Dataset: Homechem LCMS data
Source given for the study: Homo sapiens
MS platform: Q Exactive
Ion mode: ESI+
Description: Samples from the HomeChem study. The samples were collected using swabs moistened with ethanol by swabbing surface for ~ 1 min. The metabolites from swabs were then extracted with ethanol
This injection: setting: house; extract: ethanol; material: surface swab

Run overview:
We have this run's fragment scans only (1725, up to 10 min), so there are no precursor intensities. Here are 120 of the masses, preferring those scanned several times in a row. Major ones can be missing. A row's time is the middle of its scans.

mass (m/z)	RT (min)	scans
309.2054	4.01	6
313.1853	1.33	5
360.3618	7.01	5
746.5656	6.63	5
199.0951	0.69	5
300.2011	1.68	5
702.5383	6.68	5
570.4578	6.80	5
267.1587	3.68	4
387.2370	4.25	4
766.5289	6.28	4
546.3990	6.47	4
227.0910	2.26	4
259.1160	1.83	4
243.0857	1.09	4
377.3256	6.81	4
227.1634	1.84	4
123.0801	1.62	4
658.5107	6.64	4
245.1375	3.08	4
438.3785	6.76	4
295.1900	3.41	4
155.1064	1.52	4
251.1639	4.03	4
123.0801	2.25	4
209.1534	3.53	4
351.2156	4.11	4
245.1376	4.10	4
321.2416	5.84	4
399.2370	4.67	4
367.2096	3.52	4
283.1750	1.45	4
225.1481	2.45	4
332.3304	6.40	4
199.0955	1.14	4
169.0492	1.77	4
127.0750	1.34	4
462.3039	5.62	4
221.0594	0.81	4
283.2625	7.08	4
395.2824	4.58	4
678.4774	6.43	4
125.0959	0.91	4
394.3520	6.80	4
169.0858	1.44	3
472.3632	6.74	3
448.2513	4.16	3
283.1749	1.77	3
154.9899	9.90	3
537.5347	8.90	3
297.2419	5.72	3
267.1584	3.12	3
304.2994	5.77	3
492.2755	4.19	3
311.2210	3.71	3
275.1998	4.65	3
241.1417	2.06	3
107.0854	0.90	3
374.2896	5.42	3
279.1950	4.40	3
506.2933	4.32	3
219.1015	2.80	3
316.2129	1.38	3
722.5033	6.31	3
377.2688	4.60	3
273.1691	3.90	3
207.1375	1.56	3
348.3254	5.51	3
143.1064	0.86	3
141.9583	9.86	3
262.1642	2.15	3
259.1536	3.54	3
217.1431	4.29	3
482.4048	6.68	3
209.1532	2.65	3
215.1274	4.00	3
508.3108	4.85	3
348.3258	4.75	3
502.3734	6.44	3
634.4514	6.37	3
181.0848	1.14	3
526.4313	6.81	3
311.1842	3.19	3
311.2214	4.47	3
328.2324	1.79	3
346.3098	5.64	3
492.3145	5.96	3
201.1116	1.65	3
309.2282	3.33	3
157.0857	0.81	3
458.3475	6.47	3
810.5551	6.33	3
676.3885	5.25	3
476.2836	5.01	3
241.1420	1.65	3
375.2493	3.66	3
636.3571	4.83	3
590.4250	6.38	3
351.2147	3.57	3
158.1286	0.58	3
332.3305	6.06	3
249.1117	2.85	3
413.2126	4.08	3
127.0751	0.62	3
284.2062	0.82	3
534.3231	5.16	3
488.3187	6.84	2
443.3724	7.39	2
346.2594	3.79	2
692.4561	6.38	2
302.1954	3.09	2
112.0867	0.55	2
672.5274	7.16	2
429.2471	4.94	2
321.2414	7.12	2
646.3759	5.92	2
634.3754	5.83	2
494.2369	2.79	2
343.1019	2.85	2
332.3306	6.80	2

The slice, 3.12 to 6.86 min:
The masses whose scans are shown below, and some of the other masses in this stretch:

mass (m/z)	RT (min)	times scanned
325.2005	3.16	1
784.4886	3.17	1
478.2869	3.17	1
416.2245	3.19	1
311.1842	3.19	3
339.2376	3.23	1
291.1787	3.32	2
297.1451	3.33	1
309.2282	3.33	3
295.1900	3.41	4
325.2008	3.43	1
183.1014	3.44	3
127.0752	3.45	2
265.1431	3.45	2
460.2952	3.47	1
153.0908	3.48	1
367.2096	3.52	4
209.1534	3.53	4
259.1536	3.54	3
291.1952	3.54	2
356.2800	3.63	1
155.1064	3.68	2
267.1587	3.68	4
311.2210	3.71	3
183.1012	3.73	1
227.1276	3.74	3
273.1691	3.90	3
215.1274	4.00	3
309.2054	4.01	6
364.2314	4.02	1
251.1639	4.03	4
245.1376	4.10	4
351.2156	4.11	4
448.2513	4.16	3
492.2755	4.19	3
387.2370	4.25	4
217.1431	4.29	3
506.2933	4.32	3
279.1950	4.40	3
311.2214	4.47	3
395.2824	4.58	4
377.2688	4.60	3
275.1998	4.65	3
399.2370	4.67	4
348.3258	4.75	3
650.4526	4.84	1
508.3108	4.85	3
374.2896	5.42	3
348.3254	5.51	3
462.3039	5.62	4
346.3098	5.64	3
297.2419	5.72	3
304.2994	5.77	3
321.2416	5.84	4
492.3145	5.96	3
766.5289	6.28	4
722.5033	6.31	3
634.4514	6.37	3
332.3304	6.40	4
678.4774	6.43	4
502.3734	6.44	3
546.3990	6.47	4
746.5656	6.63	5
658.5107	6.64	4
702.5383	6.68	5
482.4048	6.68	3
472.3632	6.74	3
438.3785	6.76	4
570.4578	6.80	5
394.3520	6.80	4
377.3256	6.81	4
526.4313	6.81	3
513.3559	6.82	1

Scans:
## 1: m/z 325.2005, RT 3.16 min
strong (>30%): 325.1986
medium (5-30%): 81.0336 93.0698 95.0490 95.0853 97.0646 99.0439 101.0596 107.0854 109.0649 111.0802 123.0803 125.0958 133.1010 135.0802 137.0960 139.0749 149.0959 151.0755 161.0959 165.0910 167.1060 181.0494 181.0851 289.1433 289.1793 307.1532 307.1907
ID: C18H29O5+; most likely C18H28O5 as [M+H]+. No structure assigned. This scan alone may not settle the call. Confidence 0.82.
Peaks: m/z 81.0336 C5H5O+; m/z 93.0698 C7H9+; m/z 95.0490 C6H7O+; m/z 95.0853 C7H11+; m/z 97.0646 C6H9O+; m/z 99.0439 C5H7O2+; m/z 101.0596 C5H9O2+; m/z 107.0854 C8H11+; m/z 109.0649 C7H9O+; m/z 111.0802 C7H11O+; m/z 123.0803 C8H11O+; m/z 133.1010 C10H13+ loss of C8H16O5; m/z 137.0960 C9H13O+ loss of C9H16O4; m/z 139.0749 C8H11O2+ loss of C10H18O3; m/z 149.0959 C10H13O+ loss of C8H16O4; m/z 151.0755 C9H11O2+ loss of C9H18O3; m/z 161.0959 C11H13O+ loss of C7H16O4; m/z 165.0910 C10H13O2+ loss of C8H16O3; m/z 167.1060 C10H15O2+ loss of C8H14O3; m/z 181.0494 C9H9O4+ loss of C9H20O; m/z 181.0851 C10H13O3+ loss of C8H16O2; m/z 289.1793 C18H25O3+ loss of 2 H2O; m/z 307.1907 C18H27O4+ loss of H2O; m/z 325.1986 C18H29O5+ (precursor)

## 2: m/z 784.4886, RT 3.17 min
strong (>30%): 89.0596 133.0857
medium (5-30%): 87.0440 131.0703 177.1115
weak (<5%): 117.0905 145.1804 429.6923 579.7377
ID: [M+NH4]+ of C34H70O18, probably HO-PEG17-OH, OCCOCCOCCOCCOCCOCCOCCOCCOCCOCCOCCOCCOCCOCCOCCOCCOCCO. Confidence 0.87.
Peaks: m/z 87.0440 C4H7O2+; m/z 89.0596 C4H9O2+ (*CCOCCO); m/z 131.0703 C6H11O3+; m/z 133.0857 C6H13O3+ (*CCOCCOCCO); m/z 177.1115 C8H17O4+ (*CCOCCOCCOCCO)
Ranked candidates for C34H70O18 [M+NH4]+: HO-PEG17-OH, OCCOCCOCCOCCOCCOCCOCCOCCOCCOCCOCCOCCOCCOCCOCCOCCOCCO: 87%; other: 13%

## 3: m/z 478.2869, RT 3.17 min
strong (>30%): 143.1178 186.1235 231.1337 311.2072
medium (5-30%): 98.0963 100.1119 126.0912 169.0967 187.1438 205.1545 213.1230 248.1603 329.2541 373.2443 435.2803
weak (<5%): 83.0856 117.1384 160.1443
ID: C20H40N5O8+; most likely C20H39N5O8 as [M+H]+. No structure assigned. Confidence 0.73.
Peaks: m/z 83.0856 C6H11+; m/z 98.0963 C6H12N+; m/z 100.1119 C6H14N+; m/z 117.1384 C6H17N2+; m/z 126.0912 C7H12NO+; m/z 143.1178 C7H15N2O+; m/z 169.0967 C8H13N2O2+; m/z 186.1235 C8H16N3O2+; m/z 187.1438 C9H19N2O2+; m/z 205.1545 C9H21N2O3+; m/z 213.1230 C10H17N2O3+; m/z 231.1337 C10H19N2O4+; m/z 248.1603 C10H22N3O4+; m/z 329.2541 C16H33N4O3+ loss of C4H7NO5; m/z 373.2443 C17H33N4O5+ loss of C3H7NO3; m/z 435.2803 C19H39N4O7+ loss of HNCO

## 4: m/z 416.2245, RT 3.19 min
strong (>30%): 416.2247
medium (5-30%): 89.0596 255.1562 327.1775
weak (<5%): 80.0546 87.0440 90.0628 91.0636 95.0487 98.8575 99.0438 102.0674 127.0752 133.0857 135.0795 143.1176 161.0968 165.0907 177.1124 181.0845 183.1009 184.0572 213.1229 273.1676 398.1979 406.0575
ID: Best ion formula, uncertain: C18H35NNaO8+. This ion alone may not settle the call. Confidence 0.59.
Peaks: m/z 87.0440 C4H7O2+; m/z 89.0596 C4H9O2+; m/z 95.0487 C6H7O+; m/z 99.0438 C5H7O2+; m/z 133.0857 C6H13O3+; m/z 165.0907 C10H13O2+; m/z 177.1124 C8H17O4+; m/z 183.1009 C10H15O3+; m/z 184.0572 C6H11NNaO4+; m/z 255.1562 C12H24NaO4+ loss of C6H11NO4; m/z 273.1676 C12H26NaO5+ loss of C6H9NO3; m/z 327.1775 C15H28NaO6+ loss of C3H7NO2; m/z 416.2247 C18H35NNaO8+ (precursor)

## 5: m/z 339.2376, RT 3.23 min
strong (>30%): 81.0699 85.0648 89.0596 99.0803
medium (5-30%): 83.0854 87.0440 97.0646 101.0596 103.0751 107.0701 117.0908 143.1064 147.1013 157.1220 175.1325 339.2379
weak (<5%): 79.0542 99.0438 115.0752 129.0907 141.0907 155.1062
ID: C16H35O7+; most likely C16H34O7 as [M+H]+. No structure assigned. This scan alone may not settle the call. Confidence 0.82.
Peaks: m/z 81.0699 C6H9+; m/z 83.0854 C6H11+; m/z 85.0648 C5H9O+; m/z 87.0440 C4H7O2+; m/z 89.0596 C4H9O2+; m/z 97.0646 C6H9O+; m/z 99.0803 C6H11O+; m/z 101.0596 C5H9O2+; m/z 103.0751 C5H11O2+; m/z 107.0701 C4H11O3+; m/z 117.0908 C6H13O2+; m/z 141.0907 C8H13O2+; m/z 143.1064 C8H15O2+; m/z 147.1013 C7H15O3+ loss of C9H20O4; m/z 155.1062 C9H15O2+; m/z 157.1220 C9H17O2+; m/z 175.1325 C9H19O3+ loss of C7H16O4; m/z 339.2379 C16H35O7+ (precursor)

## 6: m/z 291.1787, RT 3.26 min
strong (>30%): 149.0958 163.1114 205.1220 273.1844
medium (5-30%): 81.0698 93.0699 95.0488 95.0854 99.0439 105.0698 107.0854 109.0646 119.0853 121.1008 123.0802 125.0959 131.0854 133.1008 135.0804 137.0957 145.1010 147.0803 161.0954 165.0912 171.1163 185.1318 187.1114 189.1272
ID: C14H27O6+; most likely C14H26O6 as [M+H]+. No structure assigned. This scan alone may not settle the call. Confidence 0.84.
Peaks: m/z 81.0698 C6H9+; m/z 93.0699 C7H9+; m/z 95.0488 C6H7O+; m/z 95.0854 C7H11+ loss of C7H16O6; m/z 99.0439 C5H7O2+ loss of C9H20O4; m/z 105.0698 C8H9+; m/z 107.0854 C8H11+; m/z 109.0646 C7H9O+; m/z 119.0853 C9H11+; m/z 121.1008 C9H13+; m/z 123.0802 C8H11O+; m/z 131.0854 C10H11+; m/z 133.1008 C10H13+; m/z 137.0957 C9H13O+; m/z 145.1010 C11H13+; m/z 147.0803 C10H11O+; m/z 149.0958 C10H13O+; m/z 161.0954 C11H13O+; m/z 163.1114 C11H15O+; m/z 171.1163 C13H15+; m/z 187.1114 C13H15O+; m/z 189.1272 C13H17O+; m/z 205.1220 C13H17O2+

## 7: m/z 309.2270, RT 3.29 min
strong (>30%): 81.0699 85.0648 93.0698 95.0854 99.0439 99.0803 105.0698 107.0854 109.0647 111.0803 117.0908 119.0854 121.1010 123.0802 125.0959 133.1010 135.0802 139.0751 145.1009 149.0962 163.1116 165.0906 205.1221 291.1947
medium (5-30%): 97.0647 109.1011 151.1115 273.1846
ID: C15H33O6+; most likely C15H32O6 as [M+H]+. No structure assigned. This scan alone may not settle the call. Confidence 0.90.
Peaks: m/z 81.0699 C6H9+; m/z 85.0648 C5H9O+; m/z 93.0698 C7H9+; m/z 95.0854 C7H11+; m/z 97.0647 C6H9O+; m/z 99.0439 C5H7O2+; m/z 99.0803 C6H11O+; m/z 105.0698 C8H9+; m/z 107.0854 C8H11+; m/z 109.0647 C7H9O+; m/z 109.1011 C8H13+; m/z 111.0803 C7H11O+; m/z 117.0908 C6H13O2+ loss of C9H20O4; m/z 119.0854 C9H11+; m/z 121.1010 C9H13+; m/z 123.0802 C8H11O+; m/z 133.1010 C10H13+; m/z 139.0751 C8H11O2+; m/z 145.1009 C11H13+; m/z 149.0962 C10H13O+; m/z 151.1115 C10H15O+; m/z 163.1116 C11H15O+; m/z 165.0906 C10H13O2+

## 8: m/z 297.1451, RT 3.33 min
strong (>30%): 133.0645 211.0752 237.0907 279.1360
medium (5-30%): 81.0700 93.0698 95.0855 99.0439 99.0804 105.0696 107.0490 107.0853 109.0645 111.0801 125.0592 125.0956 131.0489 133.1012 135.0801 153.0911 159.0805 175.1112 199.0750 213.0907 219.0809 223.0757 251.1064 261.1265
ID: Low-mass fragments fit 153.0911 C9H13O2+, 133.1012 C10H13+, 111.0801 C7H11O+, 109.0645 C7H9O+, 107.0853 C8H11+, 107.0490 C7H7O+, 105.0696 C8H9+, 99.0804 C6H11O+, 99.0439 C5H7O2+, 95.0855 C7H11+, 93.0698 C7H9+, 81.0700 C6H9+.

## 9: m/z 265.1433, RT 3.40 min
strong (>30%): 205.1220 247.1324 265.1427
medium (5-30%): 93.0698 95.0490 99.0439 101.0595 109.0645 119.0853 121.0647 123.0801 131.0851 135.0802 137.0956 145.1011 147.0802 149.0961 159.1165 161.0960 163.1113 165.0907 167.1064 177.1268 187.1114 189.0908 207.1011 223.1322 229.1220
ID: The ion is C15H21O4+. Confidence 1.00.
Peaks: m/z 93.0698 C7H9+ loss of C8H12O4; m/z 95.0490 C6H7O+ loss of C9H14O3; m/z 99.0439 C5H7O2+ loss of C10H14O2; m/z 101.0595 C5H9O2+ loss of C10H12O2; m/z 109.0645 C7H9O+ loss of C8H12O3; m/z 119.0853 C9H11+ loss of C6H10O4; m/z 121.0647 C8H9O+ loss of C7H12O3; m/z 123.0801 C8H11O+ loss of C7H10O3; m/z 131.0851 C10H11+ loss of C5H10O4; m/z 137.0956 C9H13O+ loss of C6H8O3; m/z 145.1011 C11H13+ loss of C4H8O4; m/z 147.0802 C10H11O+ loss of C5H10O3; m/z 149.0961 C10H13O+ loss of C5H8O3; m/z 159.1165 C12H15+ loss of C3H6O4; m/z 161.0960 C11H13O+ loss of C4H8O3; m/z 163.1113 C11H15O+ loss of C4H6O3; m/z 165.0907 C10H13O2+ loss of C5H8O2; m/z 167.1064 C10H15O2+ loss of C5H6O2; m/z 177.1268 C12H17O+ loss of C3H4O3; m/z 187.1114 C13H15O+ loss of C2H6O3; m/z 189.0908 C12H13O2+ loss of C3H8O2; m/z 205.1220 C13H17O2+ loss of C2H4O2; m/z 207.1011 C12H15O3+ loss of C3H6O; m/z 223.1322 C13H19O3+ loss of C2H2O; m/z 229.1220 C15H17O2+ loss of 2 H2O; m/z 247.1324 C15H19O3+ loss of H2O; m/z 265.1427 C15H21O4+ (precursor)

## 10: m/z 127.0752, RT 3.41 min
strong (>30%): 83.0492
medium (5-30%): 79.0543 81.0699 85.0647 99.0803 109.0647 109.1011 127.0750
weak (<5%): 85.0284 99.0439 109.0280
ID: The ion is C7H11O2+. Confidence 1.00.
Peaks: m/z 79.0543 C6H7+ loss of CH4O2; m/z 81.0699 C6H9+ loss of CH2O2; m/z 83.0492 C5H7O+ loss of C2H4O; m/z 85.0647 C5H9O+ loss of C2H2O; m/z 99.0803 C6H11O+ loss of CO; m/z 109.0647 C7H9O+ loss of H2O; m/z 127.0750 C7H11O2+ (precursor)

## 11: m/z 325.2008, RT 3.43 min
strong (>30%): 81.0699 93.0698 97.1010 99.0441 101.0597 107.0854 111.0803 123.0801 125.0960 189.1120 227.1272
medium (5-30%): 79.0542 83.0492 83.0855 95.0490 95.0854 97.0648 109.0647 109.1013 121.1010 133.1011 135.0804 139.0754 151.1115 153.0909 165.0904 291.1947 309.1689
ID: Best ion formula, uncertain: C18H29O5+. Confidence 0.63.
Peaks: m/z 79.0542 C6H7+; m/z 81.0699 C6H9+; m/z 83.0492 C5H7O+; m/z 83.0855 C6H11+; m/z 93.0698 C7H9+; m/z 95.0490 C6H7O+; m/z 95.0854 C7H11+; m/z 97.0648 C6H9O+; m/z 97.1010 C7H13+; m/z 99.0441 C5H7O2+; m/z 101.0597 C5H9O2+; m/z 107.0854 C8H11+; m/z 109.0647 C7H9O+; m/z 109.1013 C8H13+; m/z 111.0803 C7H11O+; m/z 121.1010 C9H13+; m/z 123.0801 C8H11O+; m/z 133.1011 C10H13+ loss of C8H16O5; m/z 139.0754 C8H11O2+ loss of C10H18O3; m/z 151.1115 C10H15O+ loss of C8H14O4; m/z 153.0909 C9H13O2+ loss of C9H16O3; m/z 165.0904 C10H13O2+ loss of C8H16O3; m/z 189.1120 C9H17O4+ loss of C9H12O; m/z 227.1272 C12H19O4+ loss of C6H10O; m/z 309.1689 C17H25O5+ loss of CH4

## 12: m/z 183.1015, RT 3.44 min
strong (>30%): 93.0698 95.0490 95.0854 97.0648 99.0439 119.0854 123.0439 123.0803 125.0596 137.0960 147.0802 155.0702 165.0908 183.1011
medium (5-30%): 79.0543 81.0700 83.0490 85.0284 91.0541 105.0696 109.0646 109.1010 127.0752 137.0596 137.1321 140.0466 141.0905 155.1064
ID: The ion is C10H15O3+. Confidence 1.00.
Peaks: m/z 79.0543 C6H7+ loss of C4H8O3; m/z 81.0700 C6H9+ loss of C4H6O3; m/z 83.0490 C5H7O+ loss of C5H8O2; m/z 85.0284 C4H5O2+ loss of C6H10O; m/z 91.0541 C7H7+ loss of C3H8O3; m/z 93.0698 C7H9+ loss of C3H6O3; m/z 95.0490 C6H7O+ loss of C4H8O2; m/z 95.0854 C7H11+ loss of C3H4O3; m/z 97.0648 C6H9O+ loss of C4H6O2; m/z 99.0439 C5H7O2+ loss of C5H8O; m/z 105.0696 C8H9+ loss of C2H6O3; m/z 109.0646 C7H9O+ loss of C3H6O2; m/z 109.1010 C8H13+ loss of C2H2O3; m/z 119.0854 C9H11+ loss of CH2O2 + H2O; m/z 123.0439 C7H7O2+ loss of C3H8O; m/z 123.0803 C8H11O+ loss of C2H4O2; m/z 125.0596 C7H9O2+ loss of C3H6O; m/z 127.0752 C7H11O2+ loss of C3H4O; m/z 137.0596 C8H9O2+ loss of C2H6O; m/z 137.0960 C9H13O+ loss of CH2O2; m/z 140.0466 C7H8O3+•; m/z 141.0905 C8H13O2+ loss of C2H2O; m/z 147.0802 C10H11O+ loss of 2 H2O; m/z 155.0702 C8H11O3+ loss of C2H4; m/z 155.1064 C9H15O2+ loss of CO; m/z 165.0908 C10H13O2+ loss of H2O; m/z 183.1011 C10H15O3+ (precursor)

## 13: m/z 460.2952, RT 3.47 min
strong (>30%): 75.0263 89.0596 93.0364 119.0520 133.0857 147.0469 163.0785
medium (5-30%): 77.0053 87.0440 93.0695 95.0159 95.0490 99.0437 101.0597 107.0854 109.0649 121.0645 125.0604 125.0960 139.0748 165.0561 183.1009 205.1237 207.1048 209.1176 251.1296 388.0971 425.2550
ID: Low-mass fragments fit 133.0857 C6H13O3+, 121.0645 C8H9O+, 109.0649 C7H9O+, 107.0854 C8H11+, 101.0597 C5H9O2+, 99.0437 C5H7O2+, 95.0490 C6H7O+, 93.0695 C7H9+, 89.0596 C4H9O2+, 87.0440 C4H7O2+. Often a marker: 133.0857 (polyethylene glycol unit), 89.0596 (polyethylene glycol unit); isomers are possible.

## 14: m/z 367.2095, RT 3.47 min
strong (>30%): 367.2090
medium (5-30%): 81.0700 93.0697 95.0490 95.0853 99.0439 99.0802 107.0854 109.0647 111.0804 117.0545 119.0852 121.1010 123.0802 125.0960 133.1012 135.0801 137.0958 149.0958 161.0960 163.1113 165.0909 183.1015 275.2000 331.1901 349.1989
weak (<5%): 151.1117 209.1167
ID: Best ion formula, uncertain: C20H31O6+. Confidence 0.72.
Peaks: m/z 81.0700 C6H9+; m/z 93.0697 C7H9+; m/z 95.0490 C6H7O+; m/z 95.0853 C7H11+; m/z 99.0439 C5H7O2+; m/z 99.0802 C6H11O+; m/z 107.0854 C8H11+; m/z 109.0647 C7H9O+; m/z 111.0804 C7H11O+; m/z 117.0545 C5H9O3+; m/z 119.0852 C9H11+; m/z 121.1010 C9H13+; m/z 123.0802 C8H11O+; m/z 133.1012 C10H13+; m/z 137.0958 C9H13O+; m/z 149.0958 C10H13O+; m/z 151.1117 C10H15O+; m/z 161.0960 C11H13O+; m/z 163.1113 C11H15O+; m/z 165.0909 C10H13O2+; m/z 183.1015 C10H15O3+ loss of C10H16O3; m/z 209.1167 C12H17O3+ loss of C8H14O3; m/z 275.2000 C18H27O2+ loss of C2H4O4; m/z 331.1901 C20H27O4+ loss of 2 H2O; m/z 349.1989 C20H29O5+ loss of H2O; m/z 367.2090 C20H31O6+ (precursor)

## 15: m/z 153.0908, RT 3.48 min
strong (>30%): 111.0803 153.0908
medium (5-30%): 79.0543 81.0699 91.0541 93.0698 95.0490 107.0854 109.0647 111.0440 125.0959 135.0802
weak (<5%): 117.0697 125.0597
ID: The ion is C9H13O2+. Confidence 1.00.
Peaks: m/z 79.0543 C6H7+ loss of C3H6O2; m/z 81.0699 C6H9+ loss of C3H4O2; m/z 91.0541 C7H7+ loss of C2H6O2; m/z 93.0698 C7H9+ loss of C2H4O2; m/z 95.0490 C6H7O+ loss of C3H6O; m/z 107.0854 C8H11+ loss of CH2O2; m/z 109.0647 C7H9O+ loss of C2H4O; m/z 111.0440 C6H7O2+ loss of C3H6; m/z 111.0803 C7H11O+ loss of C2H2O; m/z 153.0908 C9H13O2+ (precursor)

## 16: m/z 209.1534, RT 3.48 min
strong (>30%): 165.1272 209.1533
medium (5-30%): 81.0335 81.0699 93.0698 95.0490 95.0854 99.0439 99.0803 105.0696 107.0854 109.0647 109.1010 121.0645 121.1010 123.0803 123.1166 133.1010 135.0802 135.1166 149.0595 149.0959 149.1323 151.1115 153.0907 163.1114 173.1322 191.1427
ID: The ion is C13H21O2+. Confidence 1.00.
Peaks: m/z 81.0335 C5H5O+ loss of C8H16O; m/z 81.0699 C6H9+ loss of C7H12O2; m/z 93.0698 C7H9+ loss of C6H12O2; m/z 95.0490 C6H7O+ loss of C7H14O; m/z 95.0854 C7H11+ loss of C6H10O2; m/z 99.0439 C5H7O2+ loss of C8H14; m/z 99.0803 C6H11O+ loss of C7H10O; m/z 105.0696 C8H9+ loss of C5H12O2; m/z 107.0854 C8H11+ loss of C5H10O2; m/z 109.0647 C7H9O+ loss of C6H12O; m/z 109.1010 C8H13+ loss of C5H8O2; m/z 121.0645 C8H9O+ loss of C5H12O; m/z 121.1010 C9H13+ loss of C4H8O2; m/z 123.0803 C8H11O+ loss of C5H10O; m/z 123.1166 C9H15+ loss of C4H6O2; m/z 133.1010 C10H13+ loss of C3H8O2; m/z 135.1166 C10H15+ loss of C3H6O2; m/z 149.0959 C10H13O+ loss of C3H8O; m/z 149.1323 C11H17+ loss of C2H4O2; m/z 151.1115 C10H15O+ loss of C3H6O; m/z 153.0907 C9H13O2+ loss of C4H8; m/z 163.1114 C11H15O+ loss of C2H6O; m/z 165.1272 C11H17O+ loss of C2H4O; m/z 173.1322 C13H17+ loss of 2 H2O; m/z 191.1427 C13H19O+ loss of H2O; m/z 209.1533 C13H21O2+ (precursor)

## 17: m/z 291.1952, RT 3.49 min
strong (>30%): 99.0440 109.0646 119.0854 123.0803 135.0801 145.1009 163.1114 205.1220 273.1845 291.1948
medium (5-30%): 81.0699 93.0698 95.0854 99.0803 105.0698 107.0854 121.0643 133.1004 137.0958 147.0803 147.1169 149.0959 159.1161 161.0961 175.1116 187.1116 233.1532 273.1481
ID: The ion is C18H27O3+. Confidence 1.00.
Peaks: m/z 81.0699 C6H9+; m/z 93.0698 C7H9+ loss of C11H18O3; m/z 95.0854 C7H11+ loss of C11H16O3; m/z 99.0440 C5H7O2+ loss of C13H20O; m/z 99.0803 C6H11O+ loss of C12H16O2; m/z 105.0698 C8H9+ loss of C10H18O3; m/z 107.0854 C8H11+ loss of C10H16O3; m/z 109.0646 C7H9O+ loss of C11H18O2; m/z 119.0854 C9H11+ loss of C9H16O3; m/z 121.0643 C8H9O+ loss of C10H18O2; m/z 123.0803 C8H11O+ loss of C10H16O2; m/z 133.1004 C10H13+ loss of C8H14O3; m/z 137.0958 C9H13O+ loss of C9H14O2; m/z 145.1009 C11H13+ loss of C7H14O3; m/z 147.0803 C10H11O+ loss of C8H16O2; m/z 147.1169 C11H15+ loss of C7H12O3; m/z 149.0959 C10H13O+ loss of C8H14O2; m/z 159.1161 C12H15+ loss of C6H12O3; m/z 161.0961 C11H13O+ loss of C7H14O2; m/z 163.1114 C11H15O+ loss of C7H12O2; m/z 175.1116 C12H15O+ loss of C6H12O2; m/z 187.1116 C13H15O+ loss of C5H12O2; m/z 205.1220 C13H17O2+ loss of C5H10O; m/z 233.1532 C15H21O2+ loss of C3H6O; m/z 273.1845 C18H25O2+ loss of H2O; m/z 291.1948 C18H27O3+ (precursor)

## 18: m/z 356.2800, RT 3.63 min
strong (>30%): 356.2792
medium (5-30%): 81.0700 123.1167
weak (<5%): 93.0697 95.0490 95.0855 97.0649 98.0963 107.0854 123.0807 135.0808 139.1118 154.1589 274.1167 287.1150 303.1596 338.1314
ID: [M+H]+ of C20H37NO4; a weak lead is CN1C(C)(C)CC(OC(=O)CCCCCCCCC(=O)O)CC1(C)C or something close to it. Confidence 0.51.
Peaks: m/z 81.0700 C6H9+; m/z 93.0697 C7H9+; m/z 95.0490 C6H7O+; m/z 95.0855 C7H11+; m/z 97.0649 C6H9O+; m/z 98.0963 C6H12N+; m/z 107.0854 C8H11+; m/z 123.0807 C8H11O+; m/z 123.1167 C9H15+; m/z 139.1118 C9H15O+; m/z 154.1589 C10H20N+; m/z 356.2792 C20H38NO4+ (precursor)
Ranked candidates for C20H37NO4 [M+H]+: CN1C(C)(C)CC(OC(=O)CCCCCCCCC(=O)O)CC1(C)C: 30%; CN1CCC(OC(=O)CCCCCCCCC(=O)O)C(C)(C)C1(C)C: 9%; CN1C(C)(C)CCC(OC(=O)CCCCCCCCC(=O)O)C1(C)C: 4%; other: 57%

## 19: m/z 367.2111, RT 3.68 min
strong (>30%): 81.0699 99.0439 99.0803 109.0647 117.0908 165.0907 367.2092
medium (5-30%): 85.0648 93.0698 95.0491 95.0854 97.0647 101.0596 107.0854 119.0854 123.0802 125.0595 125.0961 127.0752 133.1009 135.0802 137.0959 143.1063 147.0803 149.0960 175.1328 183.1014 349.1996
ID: The ion is C20H31O6+. Confidence 0.93.
Peaks: m/z 81.0699 C6H9+; m/z 85.0648 C5H9O+; m/z 93.0698 C7H9+; m/z 95.0491 C6H7O+; m/z 95.0854 C7H11+; m/z 97.0647 C6H9O+; m/z 99.0439 C5H7O2+; m/z 99.0803 C6H11O+; m/z 101.0596 C5H9O2+; m/z 107.0854 C8H11+; m/z 109.0647 C7H9O+; m/z 117.0908 C6H13O2+; m/z 119.0854 C9H11+; m/z 123.0802 C8H11O+; m/z 125.0595 C7H9O2+; m/z 127.0752 C7H11O2+; m/z 133.1009 C10H13+; m/z 137.0959 C9H13O+; m/z 143.1063 C8H15O2+; m/z 147.0803 C10H11O+; m/z 149.0960 C10H13O+; m/z 165.0907 C10H13O2+; m/z 175.1328 C9H19O3+ loss of C11H12O3; m/z 183.1014 C10H15O3+ loss of C10H16O3; m/z 349.1996 C20H29O5+ loss of H2O; m/z 367.2092 C20H31O6+ (precursor)

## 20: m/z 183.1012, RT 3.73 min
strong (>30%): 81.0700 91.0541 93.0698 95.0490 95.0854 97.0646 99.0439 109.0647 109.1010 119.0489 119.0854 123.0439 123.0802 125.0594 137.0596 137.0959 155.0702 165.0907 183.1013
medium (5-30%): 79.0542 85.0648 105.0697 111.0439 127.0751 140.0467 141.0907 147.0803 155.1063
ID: The ion is C10H15O3+. Confidence 1.00.
Peaks: m/z 79.0542 C6H7+ loss of C4H8O3; m/z 81.0700 C6H9+ loss of C4H6O3; m/z 85.0648 C5H9O+ loss of C5H6O2; m/z 91.0541 C7H7+ loss of C3H8O3; m/z 93.0698 C7H9+ loss of C3H6O3; m/z 95.0490 C6H7O+ loss of C4H8O2; m/z 95.0854 C7H11+ loss of C3H4O3; m/z 97.0646 C6H9O+ loss of C4H6O2; m/z 99.0439 C5H7O2+ loss of C5H8O; m/z 105.0697 C8H9+ loss of C2H6O3; m/z 109.0647 C7H9O+ loss of C3H6O2; m/z 109.1010 C8H13+ loss of C2H2O3; m/z 111.0439 C6H7O2+ loss of C4H8O; m/z 119.0489 C8H7O+; m/z 119.0854 C9H11+ loss of CH2O2 + H2O; m/z 123.0439 C7H7O2+ loss of C3H8O; m/z 123.0802 C8H11O+ loss of C2H4O2; m/z 125.0594 C7H9O2+ loss of C3H6O; m/z 127.0751 C7H11O2+ loss of C3H4O; m/z 137.0596 C8H9O2+ loss of C2H6O; m/z 137.0959 C9H13O+ loss of CH2O2; m/z 140.0467 C7H8O3+•; m/z 141.0907 C8H13O2+ loss of C2H2O; m/z 147.0803 C10H11O+ loss of 2 H2O; m/z 155.0702 C8H11O3+ loss of C2H4; m/z 155.1063 C9H15O2+ loss of CO; m/z 165.0907 C10H13O2+ loss of H2O; m/z 183.1013 C10H15O3+ (precursor)

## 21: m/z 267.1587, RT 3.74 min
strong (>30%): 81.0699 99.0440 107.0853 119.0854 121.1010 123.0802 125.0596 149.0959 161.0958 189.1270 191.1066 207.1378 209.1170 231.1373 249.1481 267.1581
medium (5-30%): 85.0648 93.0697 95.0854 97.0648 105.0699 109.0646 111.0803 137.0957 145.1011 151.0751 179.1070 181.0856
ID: The ion is C15H23O4+. Confidence 1.00.
Peaks: m/z 81.0699 C6H9+ loss of C9H14O4; m/z 85.0648 C5H9O+ loss of C10H14O3; m/z 93.0697 C7H9+ loss of C8H14O4; m/z 95.0854 C7H11+ loss of C8H12O4; m/z 97.0648 C6H9O+ loss of C9H14O3; m/z 99.0440 C5H7O2+ loss of C10H16O2; m/z 105.0699 C8H9+ loss of C7H14O4; m/z 107.0853 C8H11+ loss of C7H12O4; m/z 109.0646 C7H9O+ loss of C8H14O3; m/z 111.0803 C7H11O+ loss of C8H12O3; m/z 119.0854 C9H11+ loss of C6H12O4; m/z 121.1010 C9H13+ loss of C6H10O4; m/z 123.0802 C8H11O+ loss of C7H12O3; m/z 125.0596 C7H9O2+ loss of C8H14O2; m/z 137.0957 C9H13O+ loss of C6H10O3; m/z 145.1011 C11H13+ loss of C4H10O4; m/z 149.0959 C10H13O+ loss of C5H10O3; m/z 151.0751 C9H11O2+ loss of C6H12O2; m/z 161.0958 C11H13O+ loss of C4H10O3; m/z 179.1070 C11H15O2+ loss of C4H8O2; m/z 181.0856 C10H13O3+ loss of C5H10O; m/z 189.1270 C13H17O+ loss of C2H6O3; m/z 191.1066 C12H15O2+ loss of C3H8O2; m/z 207.1378 C13H19O2+ loss of C2H4O2; m/z 209.1170 C12H17O3+ loss of C3H6O; m/z 231.1373 C15H19O2+ loss of 2 H2O; m/z 249.1481 C15H21O3+ loss of H2O; m/z 267.1581 C15H23O4+ (precursor)

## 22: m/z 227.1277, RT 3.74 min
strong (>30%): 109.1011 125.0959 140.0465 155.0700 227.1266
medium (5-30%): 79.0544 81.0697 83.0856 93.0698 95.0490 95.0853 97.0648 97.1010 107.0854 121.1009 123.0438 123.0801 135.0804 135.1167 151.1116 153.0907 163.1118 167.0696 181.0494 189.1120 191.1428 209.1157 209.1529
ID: The ion is C12H19O4+. Confidence 0.99.
Peaks: m/z 79.0544 C6H7+ loss of C6H12O4; m/z 81.0697 C6H9+ loss of C6H10O4; m/z 83.0856 C6H11+ loss of C6H8O4; m/z 93.0698 C7H9+ loss of C5H10O4; m/z 95.0490 C6H7O+ loss of C6H12O3; m/z 95.0853 C7H11+ loss of C5H8O4; m/z 97.0648 C6H9O+ loss of C6H10O3; m/z 97.1010 C7H13+ loss of C5H6O4; m/z 107.0854 C8H11+ loss of C4H8O4; m/z 109.1011 C8H13+ loss of C4H6O4; m/z 121.1009 C9H13+ loss of C3H6O4; m/z 123.0438 C7H7O2+ loss of C5H12O2; m/z 123.0801 C8H11O+ loss of C4H8O3; m/z 135.1167 C10H15+ loss of C2H4O4; m/z 140.0465 C7H8O3+•; m/z 151.1116 C10H15O+ loss of C2H4O3; m/z 153.0907 C9H13O2+ loss of C3H6O2; m/z 155.0700 C8H11O3+ loss of C4H8O; m/z 163.1118 C11H15O+ loss of CH2O2 + H2O; m/z 167.0696 C9H11O3+ loss of C3H8O; m/z 189.1120 C9H17O4+ loss of C3H2; m/z 227.1266 C12H19O4+ (precursor)

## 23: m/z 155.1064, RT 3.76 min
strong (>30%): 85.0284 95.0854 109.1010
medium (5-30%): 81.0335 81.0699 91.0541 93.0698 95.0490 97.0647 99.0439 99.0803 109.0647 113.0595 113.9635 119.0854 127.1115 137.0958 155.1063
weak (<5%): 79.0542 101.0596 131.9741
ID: The ion is C9H15O2+. Confidence 1.00.
Peaks: m/z 79.0542 C6H7+ loss of C3H8O2; m/z 81.0335 C5H5O+ loss of C4H10O; m/z 81.0699 C6H9+ loss of C3H6O2; m/z 85.0284 C4H5O2+ loss of C5H10; m/z 91.0541 C7H7+; m/z 93.0698 C7H9+ loss of C2H6O2; m/z 95.0490 C6H7O+ loss of C3H8O; m/z 95.0854 C7H11+ loss of C2H4O2; m/z 97.0647 C6H9O+ loss of C3H6O; m/z 99.0439 C5H7O2+ loss of C4H8; m/z 99.0803 C6H11O+ loss of C3H4O; m/z 109.0647 C7H9O+ loss of C2H6O; m/z 109.1010 C8H13+ loss of CH2O2; m/z 113.0595 C6H9O2+ loss of C3H6; m/z 119.0854 C9H11+ loss of 2 H2O; m/z 127.1115 C8H15O+ loss of CO; m/z 137.0958 C9H13O+ loss of H2O; m/z 155.1063 C9H15O2+ (precursor)

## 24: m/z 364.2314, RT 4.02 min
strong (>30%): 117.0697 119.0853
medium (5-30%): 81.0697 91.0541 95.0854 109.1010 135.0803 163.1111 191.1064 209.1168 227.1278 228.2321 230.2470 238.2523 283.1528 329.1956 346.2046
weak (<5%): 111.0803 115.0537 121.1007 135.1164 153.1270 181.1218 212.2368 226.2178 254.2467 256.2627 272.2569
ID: Tentative formulas, best first: C17H34NO7+ 0.73. Top candidate: [M+NH4]+ of C17H30O7. Under C17H34NO7+: fragments: 329.1956 C17H29O6+, 283.1528 C15H23O5+, 230.2470 C14H32NO+, 228.2321 C14H30NO+, 212.2368 C14H30N+, 191.1064 C12H15O2+, 181.1218 C11H17O2+, 163.1111 C11H15O+, 135.1164 C10H15+, 121.1007 C9H13+, 119.0853 C9H11+, 117.0697 C9H9+, 111.0803 C7H11O+, 109.1010 C8H13+, 95.0854 C7H11+, 91.0541 C7H7+, 81.0697 C6H9+.

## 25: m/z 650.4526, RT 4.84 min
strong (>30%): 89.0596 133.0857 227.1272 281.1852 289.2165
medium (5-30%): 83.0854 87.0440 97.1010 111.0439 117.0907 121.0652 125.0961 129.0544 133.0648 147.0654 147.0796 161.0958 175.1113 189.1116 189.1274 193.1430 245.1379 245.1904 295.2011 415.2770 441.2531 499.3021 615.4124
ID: Low-mass fragments fit 133.0857 C6H13O3+, 129.0544 C6H9O3+, 121.0652 C8H9O+, 117.0907 C6H13O2+, 111.0439 C6H7O2+, 97.1010 C7H13+, 89.0596 C4H9O2+, 87.0440 C4H7O2+, 83.0854 C6H11+. Often a marker: 133.0857 (polyethylene glycol unit), 89.0596 (polyethylene glycol unit); isomers are possible.

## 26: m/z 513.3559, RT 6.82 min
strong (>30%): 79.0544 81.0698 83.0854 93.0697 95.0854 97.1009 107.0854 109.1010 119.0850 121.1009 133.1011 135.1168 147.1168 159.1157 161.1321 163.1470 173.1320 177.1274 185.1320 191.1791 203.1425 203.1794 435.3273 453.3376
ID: Best ion formula, uncertain: C30H50NaO5+. This scan alone may not settle the call. Confidence 0.81.
Peaks: m/z 79.0544 C6H7+; m/z 81.0698 C6H9+; m/z 83.0854 C6H11+; m/z 93.0697 C7H9+; m/z 95.0854 C7H11+; m/z 97.1009 C7H13+; m/z 107.0854 C8H11+; m/z 109.1010 C8H13+; m/z 119.0850 C9H11+; m/z 121.1009 C9H13+; m/z 133.1011 C10H13+; m/z 135.1168 C10H15+; m/z 147.1168 C11H15+; m/z 159.1157 C12H15+; m/z 161.1321 C12H17+; m/z 163.1470 C12H19+; m/z 173.1320 C13H17+; m/z 177.1274 C12H17O+; m/z 185.1320 C14H17+; m/z 191.1791 C14H23+; m/z 203.1425 C14H19O+; m/z 203.1794 C15H23+

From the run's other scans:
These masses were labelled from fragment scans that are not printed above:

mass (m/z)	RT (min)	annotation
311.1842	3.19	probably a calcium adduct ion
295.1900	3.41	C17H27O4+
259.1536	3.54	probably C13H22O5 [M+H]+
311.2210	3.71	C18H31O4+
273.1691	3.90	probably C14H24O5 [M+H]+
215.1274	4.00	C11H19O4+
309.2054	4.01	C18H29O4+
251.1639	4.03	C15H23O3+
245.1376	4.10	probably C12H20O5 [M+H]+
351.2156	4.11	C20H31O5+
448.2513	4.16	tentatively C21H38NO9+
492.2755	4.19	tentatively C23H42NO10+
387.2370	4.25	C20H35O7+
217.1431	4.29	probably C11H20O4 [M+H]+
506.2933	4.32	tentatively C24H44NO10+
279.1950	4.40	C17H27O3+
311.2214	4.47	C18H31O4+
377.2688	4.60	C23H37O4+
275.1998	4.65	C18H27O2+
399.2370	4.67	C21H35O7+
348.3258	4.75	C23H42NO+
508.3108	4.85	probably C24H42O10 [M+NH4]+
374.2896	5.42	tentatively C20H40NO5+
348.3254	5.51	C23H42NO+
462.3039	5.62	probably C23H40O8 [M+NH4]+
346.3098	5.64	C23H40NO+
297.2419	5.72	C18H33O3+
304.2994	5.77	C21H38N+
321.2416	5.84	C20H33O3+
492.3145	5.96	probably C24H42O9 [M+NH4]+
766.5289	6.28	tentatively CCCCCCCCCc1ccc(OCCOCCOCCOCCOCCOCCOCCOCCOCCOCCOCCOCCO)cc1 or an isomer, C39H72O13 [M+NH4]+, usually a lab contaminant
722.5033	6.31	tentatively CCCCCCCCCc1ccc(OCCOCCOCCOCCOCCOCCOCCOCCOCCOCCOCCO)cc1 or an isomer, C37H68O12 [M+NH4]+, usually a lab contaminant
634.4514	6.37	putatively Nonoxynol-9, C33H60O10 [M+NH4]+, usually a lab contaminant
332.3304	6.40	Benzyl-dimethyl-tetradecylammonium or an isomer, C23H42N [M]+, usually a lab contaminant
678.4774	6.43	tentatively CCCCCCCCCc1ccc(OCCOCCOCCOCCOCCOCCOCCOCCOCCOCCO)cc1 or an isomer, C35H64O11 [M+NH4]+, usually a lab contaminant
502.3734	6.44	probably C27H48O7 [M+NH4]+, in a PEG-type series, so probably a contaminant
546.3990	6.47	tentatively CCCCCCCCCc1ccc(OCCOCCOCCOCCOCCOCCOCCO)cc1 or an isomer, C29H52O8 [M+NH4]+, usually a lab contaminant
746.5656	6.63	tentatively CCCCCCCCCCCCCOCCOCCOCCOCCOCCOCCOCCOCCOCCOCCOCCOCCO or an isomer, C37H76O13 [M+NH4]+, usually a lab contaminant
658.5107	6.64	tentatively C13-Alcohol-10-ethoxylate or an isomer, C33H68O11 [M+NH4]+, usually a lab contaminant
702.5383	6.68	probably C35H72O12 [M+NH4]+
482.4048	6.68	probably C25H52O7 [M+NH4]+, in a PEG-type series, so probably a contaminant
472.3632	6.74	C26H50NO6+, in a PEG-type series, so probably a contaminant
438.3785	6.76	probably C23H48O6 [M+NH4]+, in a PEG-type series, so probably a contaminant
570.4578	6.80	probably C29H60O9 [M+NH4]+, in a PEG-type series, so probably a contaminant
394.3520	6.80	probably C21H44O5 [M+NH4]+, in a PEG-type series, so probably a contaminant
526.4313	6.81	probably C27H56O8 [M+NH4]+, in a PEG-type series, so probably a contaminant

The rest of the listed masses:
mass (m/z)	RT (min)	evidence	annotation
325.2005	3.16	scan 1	probably C18H28O5 [M+H]+
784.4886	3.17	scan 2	likely HO-PEG17-OH, C34H70O18 [M+NH4]+, usually a lab contaminant
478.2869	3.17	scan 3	probably C20H39N5O8 [M+H]+
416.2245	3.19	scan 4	tentatively C18H35NNaO8+
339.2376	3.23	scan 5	probably C16H34O7 [M+H]+
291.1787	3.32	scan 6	probably C14H26O6 [M+H]+
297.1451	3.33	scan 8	no label
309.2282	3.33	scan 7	probably C15H32O6 [M+H]+
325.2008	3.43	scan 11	tentatively C18H29O5+
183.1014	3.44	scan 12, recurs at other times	C10H15O3+ (perhaps background, or a peak's tail)
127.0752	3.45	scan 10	C7H11O2+
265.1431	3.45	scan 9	C15H21O4+
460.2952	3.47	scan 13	no label
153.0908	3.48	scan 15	C9H13O2+
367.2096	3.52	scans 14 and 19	tentatively C20H31O6+
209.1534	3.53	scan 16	C13H21O2+
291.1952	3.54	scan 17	C18H27O3+
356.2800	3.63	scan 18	tentatively CN1C(C)(C)CC(OC(=O)CCCCCCCCC(=O)O)CC1(C)C or an isomer, C20H37NO4 [M+H]+, usually a lab contaminant
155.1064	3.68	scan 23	C9H15O2+
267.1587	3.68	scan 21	C15H23O4+
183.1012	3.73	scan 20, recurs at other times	C10H15O3+ (perhaps background, or a peak's tail)
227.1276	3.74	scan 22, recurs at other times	C12H19O4+ (perhaps background, or a peak's tail)
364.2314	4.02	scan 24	no label
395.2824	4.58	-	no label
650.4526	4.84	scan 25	no label
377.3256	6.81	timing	probably [M+H]+ of the molecule that gives 394.3520 (C21H44O5), in a PEG-type series, so probably a contaminant
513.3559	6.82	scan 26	tentatively C30H50NaO5+

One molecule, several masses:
- At 6.80 min, 2 masses probably come from one molecule, C21H44O5, in a PEG-type series, so probably a contaminant: 394.3520 [M+NH4]+ and 377.3256 [M+H]+.